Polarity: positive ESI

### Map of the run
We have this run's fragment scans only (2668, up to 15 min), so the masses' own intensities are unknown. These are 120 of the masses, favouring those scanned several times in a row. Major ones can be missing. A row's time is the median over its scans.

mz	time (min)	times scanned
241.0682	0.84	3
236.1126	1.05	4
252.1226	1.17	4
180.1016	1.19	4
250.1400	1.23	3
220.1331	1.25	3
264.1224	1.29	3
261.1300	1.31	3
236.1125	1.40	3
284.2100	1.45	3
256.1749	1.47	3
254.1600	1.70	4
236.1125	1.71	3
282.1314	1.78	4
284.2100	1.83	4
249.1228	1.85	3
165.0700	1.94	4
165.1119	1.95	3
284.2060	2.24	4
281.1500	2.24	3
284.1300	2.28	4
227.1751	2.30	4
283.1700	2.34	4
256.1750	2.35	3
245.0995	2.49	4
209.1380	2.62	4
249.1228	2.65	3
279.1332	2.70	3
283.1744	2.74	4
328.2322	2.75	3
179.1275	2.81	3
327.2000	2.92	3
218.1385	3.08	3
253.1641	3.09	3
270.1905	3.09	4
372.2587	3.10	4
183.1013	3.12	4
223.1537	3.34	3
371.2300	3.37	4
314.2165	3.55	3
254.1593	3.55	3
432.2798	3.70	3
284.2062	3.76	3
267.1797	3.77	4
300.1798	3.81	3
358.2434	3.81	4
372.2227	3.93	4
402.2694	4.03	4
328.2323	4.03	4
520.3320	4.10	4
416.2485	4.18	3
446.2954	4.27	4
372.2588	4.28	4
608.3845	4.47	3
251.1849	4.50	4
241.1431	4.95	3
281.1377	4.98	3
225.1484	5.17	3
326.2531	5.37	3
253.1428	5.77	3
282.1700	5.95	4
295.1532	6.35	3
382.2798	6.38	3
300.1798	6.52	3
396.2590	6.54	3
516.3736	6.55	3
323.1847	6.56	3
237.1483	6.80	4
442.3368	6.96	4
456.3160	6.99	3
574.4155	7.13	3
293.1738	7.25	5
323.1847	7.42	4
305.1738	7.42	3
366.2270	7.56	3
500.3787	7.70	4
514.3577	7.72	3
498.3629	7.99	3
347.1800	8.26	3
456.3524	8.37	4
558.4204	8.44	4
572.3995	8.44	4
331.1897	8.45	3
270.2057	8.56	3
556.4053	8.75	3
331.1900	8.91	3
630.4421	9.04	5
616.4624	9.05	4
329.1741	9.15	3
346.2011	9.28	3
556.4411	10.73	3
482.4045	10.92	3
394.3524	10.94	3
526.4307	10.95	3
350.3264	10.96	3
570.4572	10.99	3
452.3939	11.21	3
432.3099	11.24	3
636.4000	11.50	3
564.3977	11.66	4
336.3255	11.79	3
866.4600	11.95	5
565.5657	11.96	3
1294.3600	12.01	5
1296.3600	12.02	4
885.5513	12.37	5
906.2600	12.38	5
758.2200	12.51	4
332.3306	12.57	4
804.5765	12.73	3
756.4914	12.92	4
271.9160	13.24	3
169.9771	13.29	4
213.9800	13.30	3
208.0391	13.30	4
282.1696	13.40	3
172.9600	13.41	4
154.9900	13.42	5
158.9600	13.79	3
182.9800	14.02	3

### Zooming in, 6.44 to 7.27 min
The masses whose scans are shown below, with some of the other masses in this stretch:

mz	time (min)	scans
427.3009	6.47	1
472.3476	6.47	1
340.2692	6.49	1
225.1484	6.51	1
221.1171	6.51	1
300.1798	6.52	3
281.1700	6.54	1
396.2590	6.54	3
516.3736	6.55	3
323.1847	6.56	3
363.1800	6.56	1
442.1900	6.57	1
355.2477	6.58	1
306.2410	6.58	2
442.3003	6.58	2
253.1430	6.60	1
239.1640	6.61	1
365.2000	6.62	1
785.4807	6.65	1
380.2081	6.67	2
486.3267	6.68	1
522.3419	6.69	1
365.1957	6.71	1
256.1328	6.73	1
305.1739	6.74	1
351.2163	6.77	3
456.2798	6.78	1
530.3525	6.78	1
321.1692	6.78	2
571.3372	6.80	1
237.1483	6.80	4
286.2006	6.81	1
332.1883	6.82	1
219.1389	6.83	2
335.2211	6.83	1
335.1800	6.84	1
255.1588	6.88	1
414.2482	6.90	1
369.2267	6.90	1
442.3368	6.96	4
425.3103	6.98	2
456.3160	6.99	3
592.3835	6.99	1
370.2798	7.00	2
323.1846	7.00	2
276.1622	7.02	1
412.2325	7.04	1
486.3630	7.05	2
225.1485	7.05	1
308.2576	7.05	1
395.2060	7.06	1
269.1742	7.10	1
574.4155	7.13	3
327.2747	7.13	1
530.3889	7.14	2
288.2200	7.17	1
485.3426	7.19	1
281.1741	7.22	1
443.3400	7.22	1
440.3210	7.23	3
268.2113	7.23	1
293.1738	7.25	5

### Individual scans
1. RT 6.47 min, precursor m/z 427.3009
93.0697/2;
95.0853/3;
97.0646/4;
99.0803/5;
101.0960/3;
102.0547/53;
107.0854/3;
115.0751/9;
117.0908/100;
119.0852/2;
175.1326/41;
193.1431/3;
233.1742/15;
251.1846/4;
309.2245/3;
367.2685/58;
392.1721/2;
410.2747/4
Fragments with one fitting formula: 117.0908 C6H13O2+, 115.0751 C6H11O2+, 102.0547 C4H8NO2+. Candidate ion formulas, none certain: C19H43N2O8+ 0.17. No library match.

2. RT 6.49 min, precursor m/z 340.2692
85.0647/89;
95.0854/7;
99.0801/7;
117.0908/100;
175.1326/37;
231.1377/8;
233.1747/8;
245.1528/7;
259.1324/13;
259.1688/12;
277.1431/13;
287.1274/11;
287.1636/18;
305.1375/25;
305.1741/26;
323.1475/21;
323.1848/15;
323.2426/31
Neutral losses: NH3 to 323.2426. Fragments with one fitting formula: 117.0908 C6H13O2+, 99.0801 C6H11O+, 95.0854 C7H11+, 85.0647 C5H9O+. No confident formula. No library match.

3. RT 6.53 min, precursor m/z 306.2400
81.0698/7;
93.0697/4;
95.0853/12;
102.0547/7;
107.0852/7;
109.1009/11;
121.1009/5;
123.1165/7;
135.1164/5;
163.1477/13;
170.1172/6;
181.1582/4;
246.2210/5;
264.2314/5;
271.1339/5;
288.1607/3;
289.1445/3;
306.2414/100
Assigned ions: 163.1477 C12H19+, 109.1009 C8H13+, 95.0853 C7H11+, 81.0698 C6H9+. Tentative composition C19H32NO2+.

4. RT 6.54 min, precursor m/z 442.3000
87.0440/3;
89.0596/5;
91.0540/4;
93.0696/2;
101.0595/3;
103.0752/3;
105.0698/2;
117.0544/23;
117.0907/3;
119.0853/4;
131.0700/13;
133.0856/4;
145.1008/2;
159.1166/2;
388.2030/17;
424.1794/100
Tentative composition C20H44NO9+. This scan alone may not settle the call. Some main peaks are unassigned, so the spectrum may be mixed.

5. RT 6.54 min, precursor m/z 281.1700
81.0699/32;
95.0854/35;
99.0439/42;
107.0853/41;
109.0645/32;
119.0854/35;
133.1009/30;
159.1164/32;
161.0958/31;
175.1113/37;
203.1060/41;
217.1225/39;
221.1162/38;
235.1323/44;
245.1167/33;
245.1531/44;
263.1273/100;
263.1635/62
Fragments with one fitting formula: 119.0854 C9H11+, 95.0854 C7H11+, 81.0699 C6H9+. No confident formula. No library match.

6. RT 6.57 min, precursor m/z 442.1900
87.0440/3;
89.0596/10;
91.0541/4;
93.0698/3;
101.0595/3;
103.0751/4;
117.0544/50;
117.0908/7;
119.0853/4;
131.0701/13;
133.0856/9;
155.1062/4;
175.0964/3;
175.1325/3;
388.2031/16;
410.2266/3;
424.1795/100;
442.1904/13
Neutral losses: H2O to 424.1795. Fragments with one fitting formula: 131.0701 C6H11O3+, 117.0908 C6H13O2+, 117.0544 C5H9O3+, 89.0596 C4H9O2+. Candidate ion formulas, none certain: C17H32NO12+ 0.68; C21H32NO7S+ 0.11. If right, neutral C17H31NO12, [M+H]+. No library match.

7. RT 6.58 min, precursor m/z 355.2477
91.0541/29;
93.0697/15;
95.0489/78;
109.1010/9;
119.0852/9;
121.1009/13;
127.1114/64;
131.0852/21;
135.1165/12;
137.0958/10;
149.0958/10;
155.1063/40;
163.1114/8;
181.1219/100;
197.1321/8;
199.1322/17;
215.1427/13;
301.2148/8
Fragment formulas: 181.1219 C11H17O2+, 155.1063 C9H15O2+, 127.1114 C8H15O+, 95.0489 C6H7O+. Tentative composition C20H35O5+.

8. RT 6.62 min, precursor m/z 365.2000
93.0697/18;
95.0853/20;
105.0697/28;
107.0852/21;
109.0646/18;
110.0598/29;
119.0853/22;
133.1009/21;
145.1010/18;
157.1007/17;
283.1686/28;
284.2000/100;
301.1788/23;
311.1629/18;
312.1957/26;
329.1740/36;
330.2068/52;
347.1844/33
Probably not a sample metabolite as such: calcium adduct ion, CaC16H36NO3Cl+. This scan alone may not settle the call.

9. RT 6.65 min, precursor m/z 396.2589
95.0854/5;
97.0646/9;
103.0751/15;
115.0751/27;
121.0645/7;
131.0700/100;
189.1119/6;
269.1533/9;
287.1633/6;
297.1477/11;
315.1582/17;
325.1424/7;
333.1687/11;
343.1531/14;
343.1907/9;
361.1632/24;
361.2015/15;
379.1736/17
Tentative composition C18H38NO8+. This spectrum alone may not be enough to confirm it.

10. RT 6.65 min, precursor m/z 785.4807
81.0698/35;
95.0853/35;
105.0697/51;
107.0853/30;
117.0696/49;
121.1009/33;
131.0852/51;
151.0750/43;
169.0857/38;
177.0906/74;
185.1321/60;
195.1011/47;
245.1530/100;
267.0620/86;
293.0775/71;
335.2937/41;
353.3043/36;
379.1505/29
Fragments with one fitting formula: 169.0857 C9H13O3+, 131.0852 C10H11+, 117.0696 C9H9+, 105.0697 C8H9+, 95.0853 C7H11+. No confident formula. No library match.

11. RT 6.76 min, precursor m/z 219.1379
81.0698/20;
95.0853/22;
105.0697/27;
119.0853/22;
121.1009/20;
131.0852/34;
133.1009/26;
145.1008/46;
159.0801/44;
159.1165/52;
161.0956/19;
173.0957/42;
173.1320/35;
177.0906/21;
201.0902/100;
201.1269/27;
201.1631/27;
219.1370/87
Neutral losses: H2O to 201.1269, CH2O2 to 173.1320, C2H6O to 173.0957, C2H4O2 to 159.1165. Fragments: 173.0957 C12H13O+, 159.1165 C12H15+, 159.0801 C11H11O+. Ion formula C14H19O2+; adduct and structure open.

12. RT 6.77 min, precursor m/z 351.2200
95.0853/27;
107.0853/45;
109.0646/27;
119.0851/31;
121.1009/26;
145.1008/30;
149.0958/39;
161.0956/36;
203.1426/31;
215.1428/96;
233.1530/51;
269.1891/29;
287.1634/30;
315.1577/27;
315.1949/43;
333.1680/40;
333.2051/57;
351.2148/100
Fragments with one fitting formula: 149.0958 C10H13O+, 119.0851 C9H11+, 109.0646 C7H9O+, 107.0853 C8H11+, 95.0853 C7H11+. No confident formula. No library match.

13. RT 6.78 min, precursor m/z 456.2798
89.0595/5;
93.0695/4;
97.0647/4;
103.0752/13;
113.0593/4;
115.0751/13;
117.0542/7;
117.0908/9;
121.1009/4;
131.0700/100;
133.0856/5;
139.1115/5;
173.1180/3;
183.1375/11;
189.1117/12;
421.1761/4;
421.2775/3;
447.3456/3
Assigned product ions: 189.1117 C9H17O4+, 183.1375 C11H19O2+, 131.0700 C6H11O3+, 117.0908 C6H13O2+, 115.0751 C6H11O2+, 103.0752 C5H11O2+. C20H42NO10+; most likely C20H38O10 as [M+NH4]+. No structure assigned.

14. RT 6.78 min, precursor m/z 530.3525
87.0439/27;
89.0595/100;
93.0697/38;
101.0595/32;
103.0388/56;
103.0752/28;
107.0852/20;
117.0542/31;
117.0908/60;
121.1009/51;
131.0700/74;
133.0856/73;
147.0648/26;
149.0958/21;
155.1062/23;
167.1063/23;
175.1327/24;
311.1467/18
Fragments with one fitting formula: 131.0700 C6H11O3+, 117.0908 C6H13O2+, 103.0388 C4H7O3+, 93.0697 C7H9+, 89.0595 C4H9O2+. Possible markers: 89.0595 (polyethylene glycol unit). Candidate ion formulas, none certain: C24H52NO11+ 0.50. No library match.

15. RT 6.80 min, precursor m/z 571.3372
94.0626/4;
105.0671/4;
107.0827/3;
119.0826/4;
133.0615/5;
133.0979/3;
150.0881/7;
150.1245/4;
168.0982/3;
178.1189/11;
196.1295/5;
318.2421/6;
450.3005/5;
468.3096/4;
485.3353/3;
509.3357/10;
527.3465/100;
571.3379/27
Neutral losses: CO2 to 527.3465. Assigned ions: 527.3465 C31H47N2O5+, 509.3357 C31H45N2O4+, 450.3005 C29H40NO3+, 318.2421 C20H32NO2+. C32H47N2O7+; most likely C32H46N2O7 as [M+H]+. No structure assigned.

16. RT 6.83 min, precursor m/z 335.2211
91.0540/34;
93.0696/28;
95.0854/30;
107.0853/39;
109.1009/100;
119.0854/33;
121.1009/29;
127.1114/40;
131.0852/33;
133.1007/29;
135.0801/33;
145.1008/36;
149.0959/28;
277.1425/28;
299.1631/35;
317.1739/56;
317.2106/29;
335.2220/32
Neutral losses: H2O to 317.2106. Peaks explained: 135.0801 C9H11O+, 127.1114 C8H15O+, 119.0854 C9H11+, 109.1009 C8H13+, 107.0853 C8H11+, 91.0540 C7H7+. C20H31O4+; most likely C20H30O4 as [M+H]+. No structure assigned.

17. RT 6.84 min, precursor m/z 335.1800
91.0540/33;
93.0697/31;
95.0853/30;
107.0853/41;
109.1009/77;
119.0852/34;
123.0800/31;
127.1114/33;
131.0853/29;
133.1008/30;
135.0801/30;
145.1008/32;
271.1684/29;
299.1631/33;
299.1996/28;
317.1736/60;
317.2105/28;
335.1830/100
Fragments with one fitting formula: 127.1114 C8H15O+, 119.0852 C9H11+, 109.1009 C8H13+, 107.0853 C8H11+, 91.0540 C7H7+. Possible markers: 91.0540 (benzyl or tropylium). No confident formula. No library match.

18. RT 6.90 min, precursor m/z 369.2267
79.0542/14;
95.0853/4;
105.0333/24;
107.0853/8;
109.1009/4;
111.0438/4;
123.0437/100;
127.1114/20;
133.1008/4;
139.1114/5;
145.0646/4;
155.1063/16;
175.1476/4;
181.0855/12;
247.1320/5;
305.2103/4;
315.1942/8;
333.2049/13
Neutral losses: 2 H2O to 333.2049. Fragment formulas: 123.0437 C7H7O2+, 105.0333 C7H5O+. Tentative composition C20H33O6+.

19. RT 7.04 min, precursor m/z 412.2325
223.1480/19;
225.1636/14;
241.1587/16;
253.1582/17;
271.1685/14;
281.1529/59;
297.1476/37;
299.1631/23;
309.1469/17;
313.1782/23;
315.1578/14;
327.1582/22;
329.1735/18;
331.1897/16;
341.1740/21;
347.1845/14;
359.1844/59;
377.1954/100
Fragment formulas: 377.1954 C21H29O6+, 359.1844 C21H27O5+, 313.1782 C20H25O3+, 299.1631 C19H23O3+, 297.1476 C19H21O3+, 281.1529 C19H21O2+. C21H34NO7+; most likely C21H30O7 as [M+NH4]+. No structure assigned.

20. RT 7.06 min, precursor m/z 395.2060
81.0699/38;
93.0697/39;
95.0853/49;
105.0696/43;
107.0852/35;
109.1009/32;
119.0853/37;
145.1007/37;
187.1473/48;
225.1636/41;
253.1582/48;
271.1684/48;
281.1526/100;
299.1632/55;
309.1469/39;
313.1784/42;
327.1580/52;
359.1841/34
Appears at about the same time as scan 19, and the two masses fit one molecule, C21H30O7, as [M+NH4]+ there and [M+H]+ here. So this ion is probably C21H31O7+.

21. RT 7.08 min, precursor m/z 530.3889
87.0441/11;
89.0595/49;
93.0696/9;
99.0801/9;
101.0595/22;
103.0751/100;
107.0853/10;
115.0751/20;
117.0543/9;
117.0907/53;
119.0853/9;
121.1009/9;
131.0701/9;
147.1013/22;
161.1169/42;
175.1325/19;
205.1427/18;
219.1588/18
Assigned ions: 117.0907 C6H13O2+, 103.0751 C5H11O2+. C25H56NO10+; most likely C25H52O10 as [M+NH4]+. No structure assigned. Class: Organooxygen compounds.

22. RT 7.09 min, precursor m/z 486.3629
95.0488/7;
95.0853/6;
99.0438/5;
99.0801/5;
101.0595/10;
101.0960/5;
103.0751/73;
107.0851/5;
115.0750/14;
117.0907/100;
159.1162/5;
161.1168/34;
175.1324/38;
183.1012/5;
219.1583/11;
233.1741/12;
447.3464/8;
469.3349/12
Fragments: 233.1741 C12H25O4+, 175.1324 C9H19O3+, 161.1168 C8H17O3+, 117.0907 C6H13O2+, 115.0750 C6H11O2+, 103.0751 C5H11O2+. C23H52NO9+; most likely C23H48O9 as [M+NH4]+. No structure assigned.

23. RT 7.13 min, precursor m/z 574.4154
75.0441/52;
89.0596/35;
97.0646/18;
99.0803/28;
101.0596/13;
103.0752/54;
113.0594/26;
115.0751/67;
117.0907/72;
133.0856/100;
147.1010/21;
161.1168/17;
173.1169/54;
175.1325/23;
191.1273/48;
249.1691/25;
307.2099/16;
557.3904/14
Fragments: 191.1273 C9H19O4+, 173.1169 C9H17O3+, 117.0907 C6H13O2+, 115.0751 C6H11O2+, 103.0752 C5H11O2+, 75.0441 C3H7O2+. C27H60NO11+; most likely C27H56O11 as [M+NH4]+. No structure assigned.

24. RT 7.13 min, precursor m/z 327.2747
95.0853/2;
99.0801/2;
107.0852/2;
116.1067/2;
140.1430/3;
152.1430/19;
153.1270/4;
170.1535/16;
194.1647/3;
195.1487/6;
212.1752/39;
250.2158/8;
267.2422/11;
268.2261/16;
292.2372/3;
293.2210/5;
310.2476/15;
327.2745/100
Fragment formulas: 310.2476 C17H32N3O2+, 268.2261 C16H30NO2+, 267.2422 C16H31N2O+, 212.1752 C11H22N3O+, 170.1535 C10H20NO+, 152.1430 C10H18N+. C17H35N4O2+; most likely C17H34N4O2 as [M+H]+. No structure assigned.

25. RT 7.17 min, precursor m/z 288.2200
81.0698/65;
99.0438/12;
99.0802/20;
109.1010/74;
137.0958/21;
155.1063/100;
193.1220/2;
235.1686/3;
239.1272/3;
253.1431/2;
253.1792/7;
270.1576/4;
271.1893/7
Fragments with one fitting formula: 109.1010 C8H13+, 81.0698 C6H9+. No confident formula. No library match.

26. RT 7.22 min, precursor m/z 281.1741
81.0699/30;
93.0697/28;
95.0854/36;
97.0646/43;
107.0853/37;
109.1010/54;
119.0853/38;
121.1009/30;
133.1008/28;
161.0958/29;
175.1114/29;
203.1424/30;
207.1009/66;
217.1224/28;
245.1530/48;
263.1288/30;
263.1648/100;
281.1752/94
Neutral losses: 2 H2O to 245.1530. Peaks explained: 207.1009 C12H15O3+, 109.1010 C8H13+. Ion formula C16H25O4+; adduct and structure open.
Candidates for C16H24O4 [M+H]+, with the chance of each:
- C=C1C(C)OC2OC3(C)CCC4C(C)CCC1C24OO3, p=0.11
- CC1=COC2OC3(C)CCC4C(C)CCC1(C)C24OO3, p=0.04
- CC1CCC2C(C)(C)C(=O)OC3OC4(C)CCC1C32O4, p=0.03
- CC1CCC2(C=O)C(CO)=CCCC2C1(C)CC(=O)O, p=0.03
- not listed, p=0.79

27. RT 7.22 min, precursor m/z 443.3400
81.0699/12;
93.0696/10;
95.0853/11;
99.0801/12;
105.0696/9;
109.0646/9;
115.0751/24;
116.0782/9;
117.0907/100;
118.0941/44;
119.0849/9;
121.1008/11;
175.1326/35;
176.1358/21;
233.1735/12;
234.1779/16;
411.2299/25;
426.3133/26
Neutral losses: NH3 to 426.3133. Fragments with one fitting formula: 117.0907 C6H13O2+, 115.0751 C6H11O2+, 99.0801 C6H11O+, 95.0853 C7H11+, 81.0699 C6H9+. No confident formula. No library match.

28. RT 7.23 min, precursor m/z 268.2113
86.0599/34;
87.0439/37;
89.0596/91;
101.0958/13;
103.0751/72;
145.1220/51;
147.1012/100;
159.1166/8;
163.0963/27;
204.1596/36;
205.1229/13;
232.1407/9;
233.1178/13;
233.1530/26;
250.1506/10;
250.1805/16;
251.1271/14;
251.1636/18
Peaks explained: 204.1596 C10H22NO3+, 147.1012 C7H15O3+, 145.1220 C8H17O2+, 103.0751 C5H11O2+, 89.0596 C4H9O2+, 87.0439 C4H7O2+. Ion formula C12H30NO5+; adduct and structure open. Class: Organooxygen compounds.

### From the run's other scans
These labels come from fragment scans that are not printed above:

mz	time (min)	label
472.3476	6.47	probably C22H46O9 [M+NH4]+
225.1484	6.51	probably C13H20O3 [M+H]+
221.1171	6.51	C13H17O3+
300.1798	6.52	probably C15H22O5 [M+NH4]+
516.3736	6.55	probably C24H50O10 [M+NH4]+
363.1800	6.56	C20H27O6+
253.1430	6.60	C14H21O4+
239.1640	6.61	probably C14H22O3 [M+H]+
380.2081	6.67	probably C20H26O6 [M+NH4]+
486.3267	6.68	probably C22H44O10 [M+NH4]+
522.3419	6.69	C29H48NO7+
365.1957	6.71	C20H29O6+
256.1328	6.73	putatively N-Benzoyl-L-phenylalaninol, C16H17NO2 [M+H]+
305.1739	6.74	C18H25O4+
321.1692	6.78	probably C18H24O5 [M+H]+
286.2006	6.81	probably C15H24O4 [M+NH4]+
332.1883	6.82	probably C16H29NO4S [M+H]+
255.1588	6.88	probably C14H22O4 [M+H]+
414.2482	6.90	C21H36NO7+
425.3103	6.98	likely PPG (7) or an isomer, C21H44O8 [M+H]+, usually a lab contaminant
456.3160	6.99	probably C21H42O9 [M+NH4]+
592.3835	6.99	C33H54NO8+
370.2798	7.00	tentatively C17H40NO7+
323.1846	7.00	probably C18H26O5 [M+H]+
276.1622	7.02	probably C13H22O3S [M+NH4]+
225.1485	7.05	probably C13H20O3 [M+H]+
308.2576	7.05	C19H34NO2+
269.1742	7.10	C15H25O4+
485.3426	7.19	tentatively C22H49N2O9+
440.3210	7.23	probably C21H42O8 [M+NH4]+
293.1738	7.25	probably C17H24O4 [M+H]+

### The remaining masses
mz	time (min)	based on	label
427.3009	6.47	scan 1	not assigned
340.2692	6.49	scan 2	not assigned
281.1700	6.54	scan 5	not assigned
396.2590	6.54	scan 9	tentatively C18H38NO8+
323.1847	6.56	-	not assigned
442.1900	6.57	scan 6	not assigned
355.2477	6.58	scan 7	tentatively C20H35O5+
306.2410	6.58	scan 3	tentatively C19H32NO2+
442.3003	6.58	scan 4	tentatively C20H44NO9+ (the spectrum may be mixed)
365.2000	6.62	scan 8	probably a calcium adduct ion
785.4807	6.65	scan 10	not assigned
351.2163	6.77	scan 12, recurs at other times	not assigned (perhaps background, or a peak's tail)
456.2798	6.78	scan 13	probably C20H38O10 [M+NH4]+
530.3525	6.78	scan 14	not assigned
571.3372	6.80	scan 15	probably C32H46N2O7 [M+H]+
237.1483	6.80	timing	probably [M+H-H2O]+ of the molecule that gives 255.1588 (C14H22O4)
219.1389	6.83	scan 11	C14H19O2+
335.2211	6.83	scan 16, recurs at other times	probably C20H30O4 [M+H]+ (perhaps background, or a peak's tail)
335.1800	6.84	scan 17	not assigned
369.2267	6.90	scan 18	tentatively C20H33O6+
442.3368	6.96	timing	probably [M+NH4]+ of the molecule that gives 425.3103 (likely PPG (7) or an isomer), usually a lab contaminant
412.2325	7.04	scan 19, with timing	probably [M+NH4]+ of the molecule that gives 395.2060 (C21H30O7)
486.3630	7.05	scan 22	probably C23H48O9 [M+NH4]+
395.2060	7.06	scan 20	probably C21H30O7 [M+H]+
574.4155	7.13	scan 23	probably C27H56O11 [M+NH4]+
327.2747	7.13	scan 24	probably C17H34N4O2 [M+H]+
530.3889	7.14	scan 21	probably C25H52O10 [M+NH4]+
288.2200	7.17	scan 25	not assigned
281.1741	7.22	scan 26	C16H25O4+
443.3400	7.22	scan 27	not assigned
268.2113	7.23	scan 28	C12H30NO5+

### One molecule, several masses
- At 6.88 min, 2 masses probably come from one molecule, C14H22O4: 255.1588 [M+H]+ and 237.1483 [M+H-H2O]+.
- At 6.98 min, 2 masses probably come from one molecule, likely PPG (7) or an isomer (C21H44O8), usually a lab contaminant: 425.3103 [M+H]+ and 442.3368 [M+NH4]+.
- At 7.06 min, 2 masses probably come from one molecule, C21H30O7: 395.2060 [M+H]+ and 412.2325 [M+NH4]+.